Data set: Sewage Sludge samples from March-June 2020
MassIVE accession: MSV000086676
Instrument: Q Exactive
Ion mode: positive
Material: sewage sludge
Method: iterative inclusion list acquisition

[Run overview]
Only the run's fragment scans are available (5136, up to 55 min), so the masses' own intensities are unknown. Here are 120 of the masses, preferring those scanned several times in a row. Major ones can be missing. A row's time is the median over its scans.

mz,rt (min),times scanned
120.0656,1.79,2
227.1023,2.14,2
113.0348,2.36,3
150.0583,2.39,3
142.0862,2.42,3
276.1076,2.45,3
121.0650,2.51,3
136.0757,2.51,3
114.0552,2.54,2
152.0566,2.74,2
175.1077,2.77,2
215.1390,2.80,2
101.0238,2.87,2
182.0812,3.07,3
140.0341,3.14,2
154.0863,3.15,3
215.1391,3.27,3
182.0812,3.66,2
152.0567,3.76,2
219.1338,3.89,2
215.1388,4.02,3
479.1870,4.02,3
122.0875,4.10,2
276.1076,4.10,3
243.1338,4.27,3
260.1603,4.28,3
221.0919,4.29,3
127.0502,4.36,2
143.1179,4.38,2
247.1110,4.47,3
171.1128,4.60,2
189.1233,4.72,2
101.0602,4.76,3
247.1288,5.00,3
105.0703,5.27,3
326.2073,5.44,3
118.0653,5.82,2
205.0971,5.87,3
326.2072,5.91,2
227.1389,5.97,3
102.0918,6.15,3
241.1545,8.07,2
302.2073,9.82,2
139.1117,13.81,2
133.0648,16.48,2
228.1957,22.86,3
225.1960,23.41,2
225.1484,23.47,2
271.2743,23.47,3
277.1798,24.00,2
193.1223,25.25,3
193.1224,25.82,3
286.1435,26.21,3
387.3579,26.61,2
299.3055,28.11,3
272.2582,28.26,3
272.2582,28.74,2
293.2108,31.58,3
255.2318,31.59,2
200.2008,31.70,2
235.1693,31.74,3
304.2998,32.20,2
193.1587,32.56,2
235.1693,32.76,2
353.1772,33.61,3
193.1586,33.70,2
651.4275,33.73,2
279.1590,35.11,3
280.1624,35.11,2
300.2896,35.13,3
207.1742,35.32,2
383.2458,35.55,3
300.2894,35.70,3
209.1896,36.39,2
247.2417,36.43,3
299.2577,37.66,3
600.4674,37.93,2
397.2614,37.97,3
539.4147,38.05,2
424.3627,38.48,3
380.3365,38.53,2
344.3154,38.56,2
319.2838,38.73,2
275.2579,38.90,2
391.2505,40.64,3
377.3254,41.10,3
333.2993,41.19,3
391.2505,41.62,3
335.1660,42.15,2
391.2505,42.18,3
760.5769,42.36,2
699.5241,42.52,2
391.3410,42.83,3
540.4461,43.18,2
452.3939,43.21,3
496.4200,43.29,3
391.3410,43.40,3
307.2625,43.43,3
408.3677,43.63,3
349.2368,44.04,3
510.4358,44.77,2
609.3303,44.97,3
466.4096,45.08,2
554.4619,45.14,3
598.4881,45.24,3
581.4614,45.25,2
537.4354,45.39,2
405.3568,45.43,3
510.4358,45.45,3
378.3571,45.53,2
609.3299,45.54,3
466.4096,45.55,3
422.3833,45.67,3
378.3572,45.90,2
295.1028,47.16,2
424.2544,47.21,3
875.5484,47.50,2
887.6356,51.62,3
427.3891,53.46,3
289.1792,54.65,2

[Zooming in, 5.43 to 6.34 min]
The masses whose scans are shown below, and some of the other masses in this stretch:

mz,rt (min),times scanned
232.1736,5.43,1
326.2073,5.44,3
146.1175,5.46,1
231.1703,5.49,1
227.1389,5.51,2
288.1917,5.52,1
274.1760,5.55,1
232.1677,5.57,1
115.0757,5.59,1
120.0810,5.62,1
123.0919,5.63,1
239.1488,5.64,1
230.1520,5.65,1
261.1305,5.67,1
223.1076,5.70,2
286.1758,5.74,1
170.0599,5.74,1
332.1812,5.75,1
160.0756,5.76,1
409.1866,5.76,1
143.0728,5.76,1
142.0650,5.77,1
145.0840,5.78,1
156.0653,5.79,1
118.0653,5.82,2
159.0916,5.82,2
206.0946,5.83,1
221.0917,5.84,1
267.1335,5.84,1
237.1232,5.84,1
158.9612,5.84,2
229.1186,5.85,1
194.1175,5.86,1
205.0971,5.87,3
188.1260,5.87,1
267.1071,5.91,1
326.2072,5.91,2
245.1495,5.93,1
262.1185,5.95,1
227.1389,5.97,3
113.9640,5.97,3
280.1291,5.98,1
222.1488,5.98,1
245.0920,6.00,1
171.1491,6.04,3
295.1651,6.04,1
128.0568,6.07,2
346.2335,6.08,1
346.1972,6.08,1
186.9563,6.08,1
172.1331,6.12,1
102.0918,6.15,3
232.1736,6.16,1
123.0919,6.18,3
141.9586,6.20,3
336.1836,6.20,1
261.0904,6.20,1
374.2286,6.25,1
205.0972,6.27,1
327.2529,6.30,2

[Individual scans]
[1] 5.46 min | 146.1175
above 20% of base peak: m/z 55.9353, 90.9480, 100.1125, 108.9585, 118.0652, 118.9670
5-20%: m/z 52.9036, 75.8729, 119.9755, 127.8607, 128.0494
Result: Composition C7H16NO2+; not identified further.

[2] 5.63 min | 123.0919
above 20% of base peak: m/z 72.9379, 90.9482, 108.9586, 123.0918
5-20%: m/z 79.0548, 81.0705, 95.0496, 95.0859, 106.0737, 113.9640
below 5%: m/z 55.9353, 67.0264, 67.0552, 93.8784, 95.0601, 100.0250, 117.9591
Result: Best ion formula, uncertain: C7H11N2+. The call may need more than this one scan. Some main peaks are unassigned, so the spectrum may be mixed.

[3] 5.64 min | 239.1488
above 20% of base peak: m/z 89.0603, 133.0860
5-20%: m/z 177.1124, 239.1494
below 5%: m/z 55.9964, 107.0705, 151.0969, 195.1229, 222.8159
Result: [M+H]+ of C10H22O6, probably pentaethylene glycol, OCCOCCOCCOCCOCCO. Likely class: Organooxygen compounds.
Assigned peaks:
m/z 89.0603 C4H9O2+ loss of C6H14O4
m/z 133.0860 C6H13O3+ loss of C4H10O3
m/z 177.1124 C8H17O4+ loss of C2H6O2
m/z 239.1494 precursor
Chance of each structure for C10H22O6 [M+H]+:
pentaethylene glycol, OCCOCCOCCOCCOCCO: 90%
not listed: 10%

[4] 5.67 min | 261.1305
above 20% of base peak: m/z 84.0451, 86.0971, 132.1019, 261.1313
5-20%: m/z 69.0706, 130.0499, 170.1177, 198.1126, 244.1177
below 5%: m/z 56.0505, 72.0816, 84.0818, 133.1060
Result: Comes out with scan 3, and together they fit one molecule, C10H22O6, as [M+H]+ there and [M+Na]+ here. Without that clue: By mass alone: 132.1019 C6H14NO2+, 69.0706 C5H9+.

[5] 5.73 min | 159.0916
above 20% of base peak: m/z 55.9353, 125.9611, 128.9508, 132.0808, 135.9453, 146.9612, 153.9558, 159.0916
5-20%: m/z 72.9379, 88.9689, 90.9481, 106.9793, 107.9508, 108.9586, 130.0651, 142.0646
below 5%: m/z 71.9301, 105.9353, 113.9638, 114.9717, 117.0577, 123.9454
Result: Reads as inorganic or metal-containing ion.

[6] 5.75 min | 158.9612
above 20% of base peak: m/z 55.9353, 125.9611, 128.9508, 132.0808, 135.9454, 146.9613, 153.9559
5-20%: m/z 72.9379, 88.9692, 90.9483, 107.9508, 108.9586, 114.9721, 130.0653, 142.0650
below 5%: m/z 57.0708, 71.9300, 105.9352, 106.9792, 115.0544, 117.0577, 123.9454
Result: Reads as inorganic or metal-containing ion.

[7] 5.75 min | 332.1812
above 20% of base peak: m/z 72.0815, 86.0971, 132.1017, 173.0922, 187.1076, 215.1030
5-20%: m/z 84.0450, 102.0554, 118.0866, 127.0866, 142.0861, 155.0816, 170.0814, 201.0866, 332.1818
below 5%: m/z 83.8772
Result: [M+H]+ of C14H25N3O6; a weak lead is Asp-Val-Val, CC(C)C(NC(=O)C(NC(=O)C(N)CC(=O)O)C(C)C)C(=O)O or something close to it. Likely class: Polypeptides.
Assigned peaks:
m/z 72.0815 C4H10N+
m/z 84.0450 C4H6NO+
m/z 86.0971 C5H12N+
m/z 102.0554 C4H8NO2+
m/z 118.0866 C5H12NO2+
m/z 127.0866 C6H11N2O+
m/z 132.1017 C6H14NO2+
m/z 142.0861 C7H12NO2+ loss of C7H14N2O4
m/z 155.0816 C7H11N2O2+ loss of C7H15NO4
m/z 170.0814 C8H12NO3+ loss of C6H14N2O3
m/z 173.0922 C7H13N2O3+ loss of C7H13NO3
m/z 187.1076 C8H15N2O3+ loss of C6H11NO3
m/z 215.1030 C9H15N2O4+ loss of C5H11NO2
m/z 332.1818 precursor

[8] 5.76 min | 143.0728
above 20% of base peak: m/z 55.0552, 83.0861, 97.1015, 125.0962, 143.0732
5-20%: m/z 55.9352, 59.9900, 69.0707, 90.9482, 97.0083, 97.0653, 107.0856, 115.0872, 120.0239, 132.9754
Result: By mass alone: 83.0861 C6H11+, 69.0707 C5H9+.

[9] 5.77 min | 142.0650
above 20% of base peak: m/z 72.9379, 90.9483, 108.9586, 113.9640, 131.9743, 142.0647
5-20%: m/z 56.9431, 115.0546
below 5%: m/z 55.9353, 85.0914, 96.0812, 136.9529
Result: Composition C10H8N+; not identified further. May be an in-source fragment. Some main peaks are unassigned, so the spectrum may be mixed.

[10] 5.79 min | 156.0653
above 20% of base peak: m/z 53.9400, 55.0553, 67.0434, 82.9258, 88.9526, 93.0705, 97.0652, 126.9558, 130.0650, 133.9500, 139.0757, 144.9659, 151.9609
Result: Best ion formula, uncertain: C7H10NO3+. May be an in-source fragment. Some main peaks are unassigned, so the spectrum may be mixed.

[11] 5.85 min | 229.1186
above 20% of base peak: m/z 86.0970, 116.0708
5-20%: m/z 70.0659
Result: Best ion formula, uncertain: C10H17N2O4+. Likely class: Carboxylic acids and derivatives.
Assigned peaks:
m/z 70.0659 C4H8N+ loss of C6H9NO4
m/z 86.0970 C5H12N+ loss of C5H5NO4
m/z 116.0708 C5H10NO2+ loss of C5H7NO2

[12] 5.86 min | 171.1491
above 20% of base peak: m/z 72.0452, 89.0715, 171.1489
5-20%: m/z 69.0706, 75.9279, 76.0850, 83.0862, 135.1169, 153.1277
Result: Tentatively 3-Cyclohexyl-1,1-dimethylurea, CN(C)C(=O)NC1CCCCC1 (C9H18N2O, [M+H]+).
Assigned peaks:
m/z 69.0706 C5H9+ loss of C4H10N2O
m/z 72.0452 C3H6NO+ loss of C6H13N
m/z 83.0862 C6H11+ loss of C3H8N2O
m/z 89.0715 C3H9N2O+ loss of C6H10
m/z 171.1489 precursor
Chance of each structure for C9H18N2O [M+H]+:
3-Cyclohexyl-1,1-dimethylurea, CN(C)C(=O)NC1CCCCC1: 60%
not listed: 40%

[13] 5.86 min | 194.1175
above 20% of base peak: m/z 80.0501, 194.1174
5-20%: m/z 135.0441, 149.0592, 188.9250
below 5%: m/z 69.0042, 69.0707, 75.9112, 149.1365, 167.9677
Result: Tentatively 6-pyridin-1-ium-1-ylhexanoic acid, O=C(O)CCCCC[n+]1ccccc1 (C11H16NO2, [M]+).
Assigned peaks:
m/z 69.0707 C5H9+ loss of C6H7NO2
m/z 80.0501 C5H6N+ loss of C6H10O2
m/z 135.0441 C8H7O2+ loss of C3H9N
m/z 194.1174 precursor
Chance of each structure for C11H16NO2 [M]+:
6-pyridin-1-ium-1-ylhexanoic acid, O=C(O)CCCCC[n+]1ccccc1: 69%
not listed: 31%

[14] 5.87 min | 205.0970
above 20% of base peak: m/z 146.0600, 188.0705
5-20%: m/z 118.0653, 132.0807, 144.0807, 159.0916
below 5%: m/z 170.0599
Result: Tryptophan, C11H12N2O2, [M+H]+, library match (level 2). SMILES NC(Cc1c[nH]c2ccccc12)C(=O)O Ambiguous: O=C(O)CNCc1c[nH]c2ccccc12 fits too. Belongs to Organoheterocyclic compounds > Indoles and derivatives.
Assigned peaks:
m/z 118.0653 C8H8N+ loss of C3H5NO2
m/z 132.0807 C9H10N+ loss of C2H3NO2
m/z 144.0807 C10H10N+ loss of CH3NO2
m/z 146.0600 C9H8NO+ loss of C2H5NO
m/z 159.0916 C10H11N2+ loss of CH2O2
m/z 170.0599 C11H8NO+ loss of H2O + NH3
m/z 188.0705 C11H10NO2+ loss of NH3

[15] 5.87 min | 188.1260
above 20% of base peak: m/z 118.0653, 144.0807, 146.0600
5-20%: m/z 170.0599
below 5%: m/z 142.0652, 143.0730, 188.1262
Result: Best ion formula, uncertain: C12H15N2+. What was isolated is the M+1 isotope of that ion.

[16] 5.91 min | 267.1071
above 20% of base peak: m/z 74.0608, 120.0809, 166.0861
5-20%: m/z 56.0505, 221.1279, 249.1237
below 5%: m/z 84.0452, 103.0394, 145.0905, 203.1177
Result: By mass alone: 74.0608 C3H8NO+.

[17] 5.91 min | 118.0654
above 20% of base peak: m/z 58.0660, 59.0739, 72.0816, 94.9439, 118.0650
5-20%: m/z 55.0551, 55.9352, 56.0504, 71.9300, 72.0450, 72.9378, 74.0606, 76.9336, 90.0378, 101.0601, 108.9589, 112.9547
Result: Composition C8H8N+; not identified further. A better scan would help confirm this.

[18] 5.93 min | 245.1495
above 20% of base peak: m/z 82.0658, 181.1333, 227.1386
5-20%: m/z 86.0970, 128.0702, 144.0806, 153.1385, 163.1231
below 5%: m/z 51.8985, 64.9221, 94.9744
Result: Ion C11H21N2O4+, likely [M+H]+ of C11H20N2O4; structure open. Likely class: Carboxylic acids and derivatives.
Assigned peaks:
m/z 82.0658 C5H8N+ loss of C6H13NO4
m/z 86.0970 C5H12N+ loss of C6H9NO4
m/z 128.0702 C6H10NO2+ loss of C5H11NO2
m/z 144.0806 C10H10N+
m/z 153.1385 C9H17N2+ loss of C2H4O4
m/z 163.1231 C10H15N2+
m/z 181.1333 C10H17N2O+ loss of CH2O2 + H2O

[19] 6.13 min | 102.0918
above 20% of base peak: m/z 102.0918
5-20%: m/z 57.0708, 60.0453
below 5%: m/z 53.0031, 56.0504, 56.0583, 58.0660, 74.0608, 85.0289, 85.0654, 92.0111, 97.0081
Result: Mass differences fit NH3 to 85.0654, C2H4 to 74.0608, C3H6 to 60.0453, CH3NO to 57.0708. By mass alone: 85.0654 C5H9O+, 74.0608 C3H8NO+.

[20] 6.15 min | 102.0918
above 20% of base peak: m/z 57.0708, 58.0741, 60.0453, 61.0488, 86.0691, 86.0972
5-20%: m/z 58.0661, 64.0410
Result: Mass differences fit C3H6 to 60.0453, CH3NO to 57.0708. By mass alone: 86.0972 C5H12N+.

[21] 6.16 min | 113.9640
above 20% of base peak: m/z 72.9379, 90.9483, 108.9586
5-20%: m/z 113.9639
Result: Reads as iron adduct ion (FeC2H4NO+).

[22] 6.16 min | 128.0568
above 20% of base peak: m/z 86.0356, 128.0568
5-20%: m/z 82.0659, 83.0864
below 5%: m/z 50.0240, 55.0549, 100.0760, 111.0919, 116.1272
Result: [M+H]+ of C3H5N5O, probably Ammeline, Nc1nc(N)nc(O)n1.

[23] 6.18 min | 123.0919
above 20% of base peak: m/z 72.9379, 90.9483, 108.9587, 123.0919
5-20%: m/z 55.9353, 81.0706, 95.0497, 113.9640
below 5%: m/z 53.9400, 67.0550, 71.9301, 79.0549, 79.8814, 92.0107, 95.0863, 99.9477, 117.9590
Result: Best ion formula, uncertain: C7H11N2+. The call may need more than this one scan. Some main peaks are unassigned, so the spectrum may be mixed.

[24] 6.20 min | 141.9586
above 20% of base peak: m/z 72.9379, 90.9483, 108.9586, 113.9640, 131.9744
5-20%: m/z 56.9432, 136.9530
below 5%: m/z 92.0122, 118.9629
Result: Reads as inorganic or metal-containing ion.

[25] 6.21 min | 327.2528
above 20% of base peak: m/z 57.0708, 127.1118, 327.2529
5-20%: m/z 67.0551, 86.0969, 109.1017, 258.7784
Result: Best ion formula, uncertain: C19H35O4+.
Assigned peaks:
m/z 57.0708 C4H9+
m/z 67.0551 C5H7+
m/z 109.1017 C8H13+
m/z 127.1118 C8H15O+
m/z 327.2529 precursor

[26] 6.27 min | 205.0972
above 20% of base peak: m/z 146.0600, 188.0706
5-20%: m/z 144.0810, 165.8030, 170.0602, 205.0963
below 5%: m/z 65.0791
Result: [M+H]+ of C11H12N2O2, probably Tryptophan, NC(Cc1c[nH]c2ccccc12)C(=O)O.
Assigned peaks:
m/z 144.0810 C10H10N+ loss of CH3NO2
m/z 146.0600 C9H8NO+ loss of C2H5NO
m/z 170.0602 C11H8NO+ loss of H2O + NH3
m/z 188.0706 C11H10NO2+ loss of NH3
m/z 205.0963 precursor
Chance of each structure for C11H12N2O2 [M+H]+:
Tryptophan, NC(Cc1c[nH]c2ccccc12)C(=O)O: 82%
not listed: 18%

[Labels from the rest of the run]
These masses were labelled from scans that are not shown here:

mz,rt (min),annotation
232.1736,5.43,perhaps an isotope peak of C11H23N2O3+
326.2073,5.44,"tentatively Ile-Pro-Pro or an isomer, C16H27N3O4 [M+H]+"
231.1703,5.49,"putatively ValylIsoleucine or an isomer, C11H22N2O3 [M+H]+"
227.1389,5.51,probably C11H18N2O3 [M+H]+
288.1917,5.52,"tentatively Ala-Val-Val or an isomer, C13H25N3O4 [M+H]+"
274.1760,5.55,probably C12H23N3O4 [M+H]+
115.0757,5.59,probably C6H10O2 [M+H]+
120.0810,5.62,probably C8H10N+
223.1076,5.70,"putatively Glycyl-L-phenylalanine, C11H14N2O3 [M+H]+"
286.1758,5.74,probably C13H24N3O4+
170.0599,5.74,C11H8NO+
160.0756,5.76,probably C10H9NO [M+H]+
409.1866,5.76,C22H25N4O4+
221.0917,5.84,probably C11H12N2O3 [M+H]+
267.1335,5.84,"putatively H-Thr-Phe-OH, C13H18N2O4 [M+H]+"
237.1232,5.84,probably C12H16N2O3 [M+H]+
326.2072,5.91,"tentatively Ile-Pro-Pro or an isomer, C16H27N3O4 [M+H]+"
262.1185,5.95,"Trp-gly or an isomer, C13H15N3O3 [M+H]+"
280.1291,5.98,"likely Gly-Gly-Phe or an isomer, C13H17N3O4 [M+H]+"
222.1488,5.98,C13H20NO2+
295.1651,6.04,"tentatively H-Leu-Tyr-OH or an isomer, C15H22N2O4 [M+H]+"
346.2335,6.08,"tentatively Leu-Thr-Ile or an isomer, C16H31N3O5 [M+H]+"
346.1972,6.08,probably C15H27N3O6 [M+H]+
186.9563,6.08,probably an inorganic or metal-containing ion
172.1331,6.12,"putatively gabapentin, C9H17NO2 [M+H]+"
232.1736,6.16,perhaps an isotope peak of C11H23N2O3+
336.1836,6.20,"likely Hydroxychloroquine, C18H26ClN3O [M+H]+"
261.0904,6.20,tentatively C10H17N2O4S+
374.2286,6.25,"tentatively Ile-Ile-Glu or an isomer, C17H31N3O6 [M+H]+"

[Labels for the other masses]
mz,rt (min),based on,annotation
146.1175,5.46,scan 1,probably C7H16NO2+
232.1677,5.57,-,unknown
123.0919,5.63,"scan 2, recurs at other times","tentatively C7H11N2+ (the spectrum may be mixed) (perhaps background, or a peak's tail)"
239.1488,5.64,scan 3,"likely pentaethylene glycol, C10H22O6 [M+H]+, usually a lab contaminant"
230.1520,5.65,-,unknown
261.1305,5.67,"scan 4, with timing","probably [M+Na]+ of the molecule that gives 239.1488 (likely pentaethylene glycol), usually a lab contaminant"
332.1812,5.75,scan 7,"tentatively Asp-Val-Val or an isomer, C14H25N3O6 [M+H]+"
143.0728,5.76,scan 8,unknown
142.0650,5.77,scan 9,probably C10H8N+ (the spectrum may be mixed)
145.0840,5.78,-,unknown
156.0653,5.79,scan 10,tentatively C7H10NO3+ (the spectrum may be mixed)
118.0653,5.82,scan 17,probably C8H8N+
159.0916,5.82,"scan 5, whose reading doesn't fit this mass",unknown
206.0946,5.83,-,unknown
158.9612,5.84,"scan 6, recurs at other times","probably an inorganic or metal-containing ion (perhaps background, or a peak's tail)"
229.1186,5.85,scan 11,tentatively C10H17N2O4+
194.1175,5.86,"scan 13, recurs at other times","tentatively 6-pyridin-1-ium-1-ylhexanoic acid, C11H16NO2 [M]+ (perhaps background, or a peak's tail)"
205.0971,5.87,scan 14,"putatively Tryptophan or an isomer, C11H12N2O2 [M+H]+"
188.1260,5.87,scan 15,perhaps an isotope peak of C12H15N2+
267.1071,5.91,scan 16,unknown
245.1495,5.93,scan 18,probably C11H20N2O4 [M+H]+
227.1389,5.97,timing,probably [M+H-H2O]+ of the molecule that gives 245.1495 (C11H20N2O4)
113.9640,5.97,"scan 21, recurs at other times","probably an iron adduct ion (perhaps background, or a peak's tail)"
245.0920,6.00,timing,probably [M+H-NH3]+ of the molecule that gives 262.1185 (Trp-gly or an isomer)
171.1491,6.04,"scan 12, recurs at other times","tentatively 3-Cyclohexyl-1,1-dimethylurea, C9H18N2O [M+H]+ (perhaps background, or a peak's tail)"
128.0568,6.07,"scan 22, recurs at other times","likely Ammeline, C3H5N5O [M+H]+ (perhaps background, or a peak's tail)"
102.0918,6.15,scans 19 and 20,unknown
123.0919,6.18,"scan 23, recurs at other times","tentatively C7H11N2+ (the spectrum may be mixed) (perhaps background, or a peak's tail)"
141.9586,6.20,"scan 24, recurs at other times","probably an inorganic or metal-containing ion (perhaps background, or a peak's tail)"
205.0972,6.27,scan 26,"likely Tryptophan, C11H12N2O2 [M+H]+"
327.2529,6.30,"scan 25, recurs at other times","tentatively C19H35O4+ (perhaps background, or a peak's tail)"

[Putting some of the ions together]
- At 5.64 min, 2 masses probably come from one molecule, likely pentaethylene glycol (C10H22O6), usually a lab contaminant: 239.1488 [M+H]+ and 261.1305 [M+Na]+.
- At 5.93 min, 2 masses probably come from one molecule, C11H20N2O4: 245.1495 [M+H]+ and 227.1389 [M+H-H2O]+.
- At 5.95 min, 2 masses probably come from one molecule, Trp-gly or an isomer (C13H15N3O3): 262.1185 [M+H]+ and 245.0920 [M+H-NH3]+.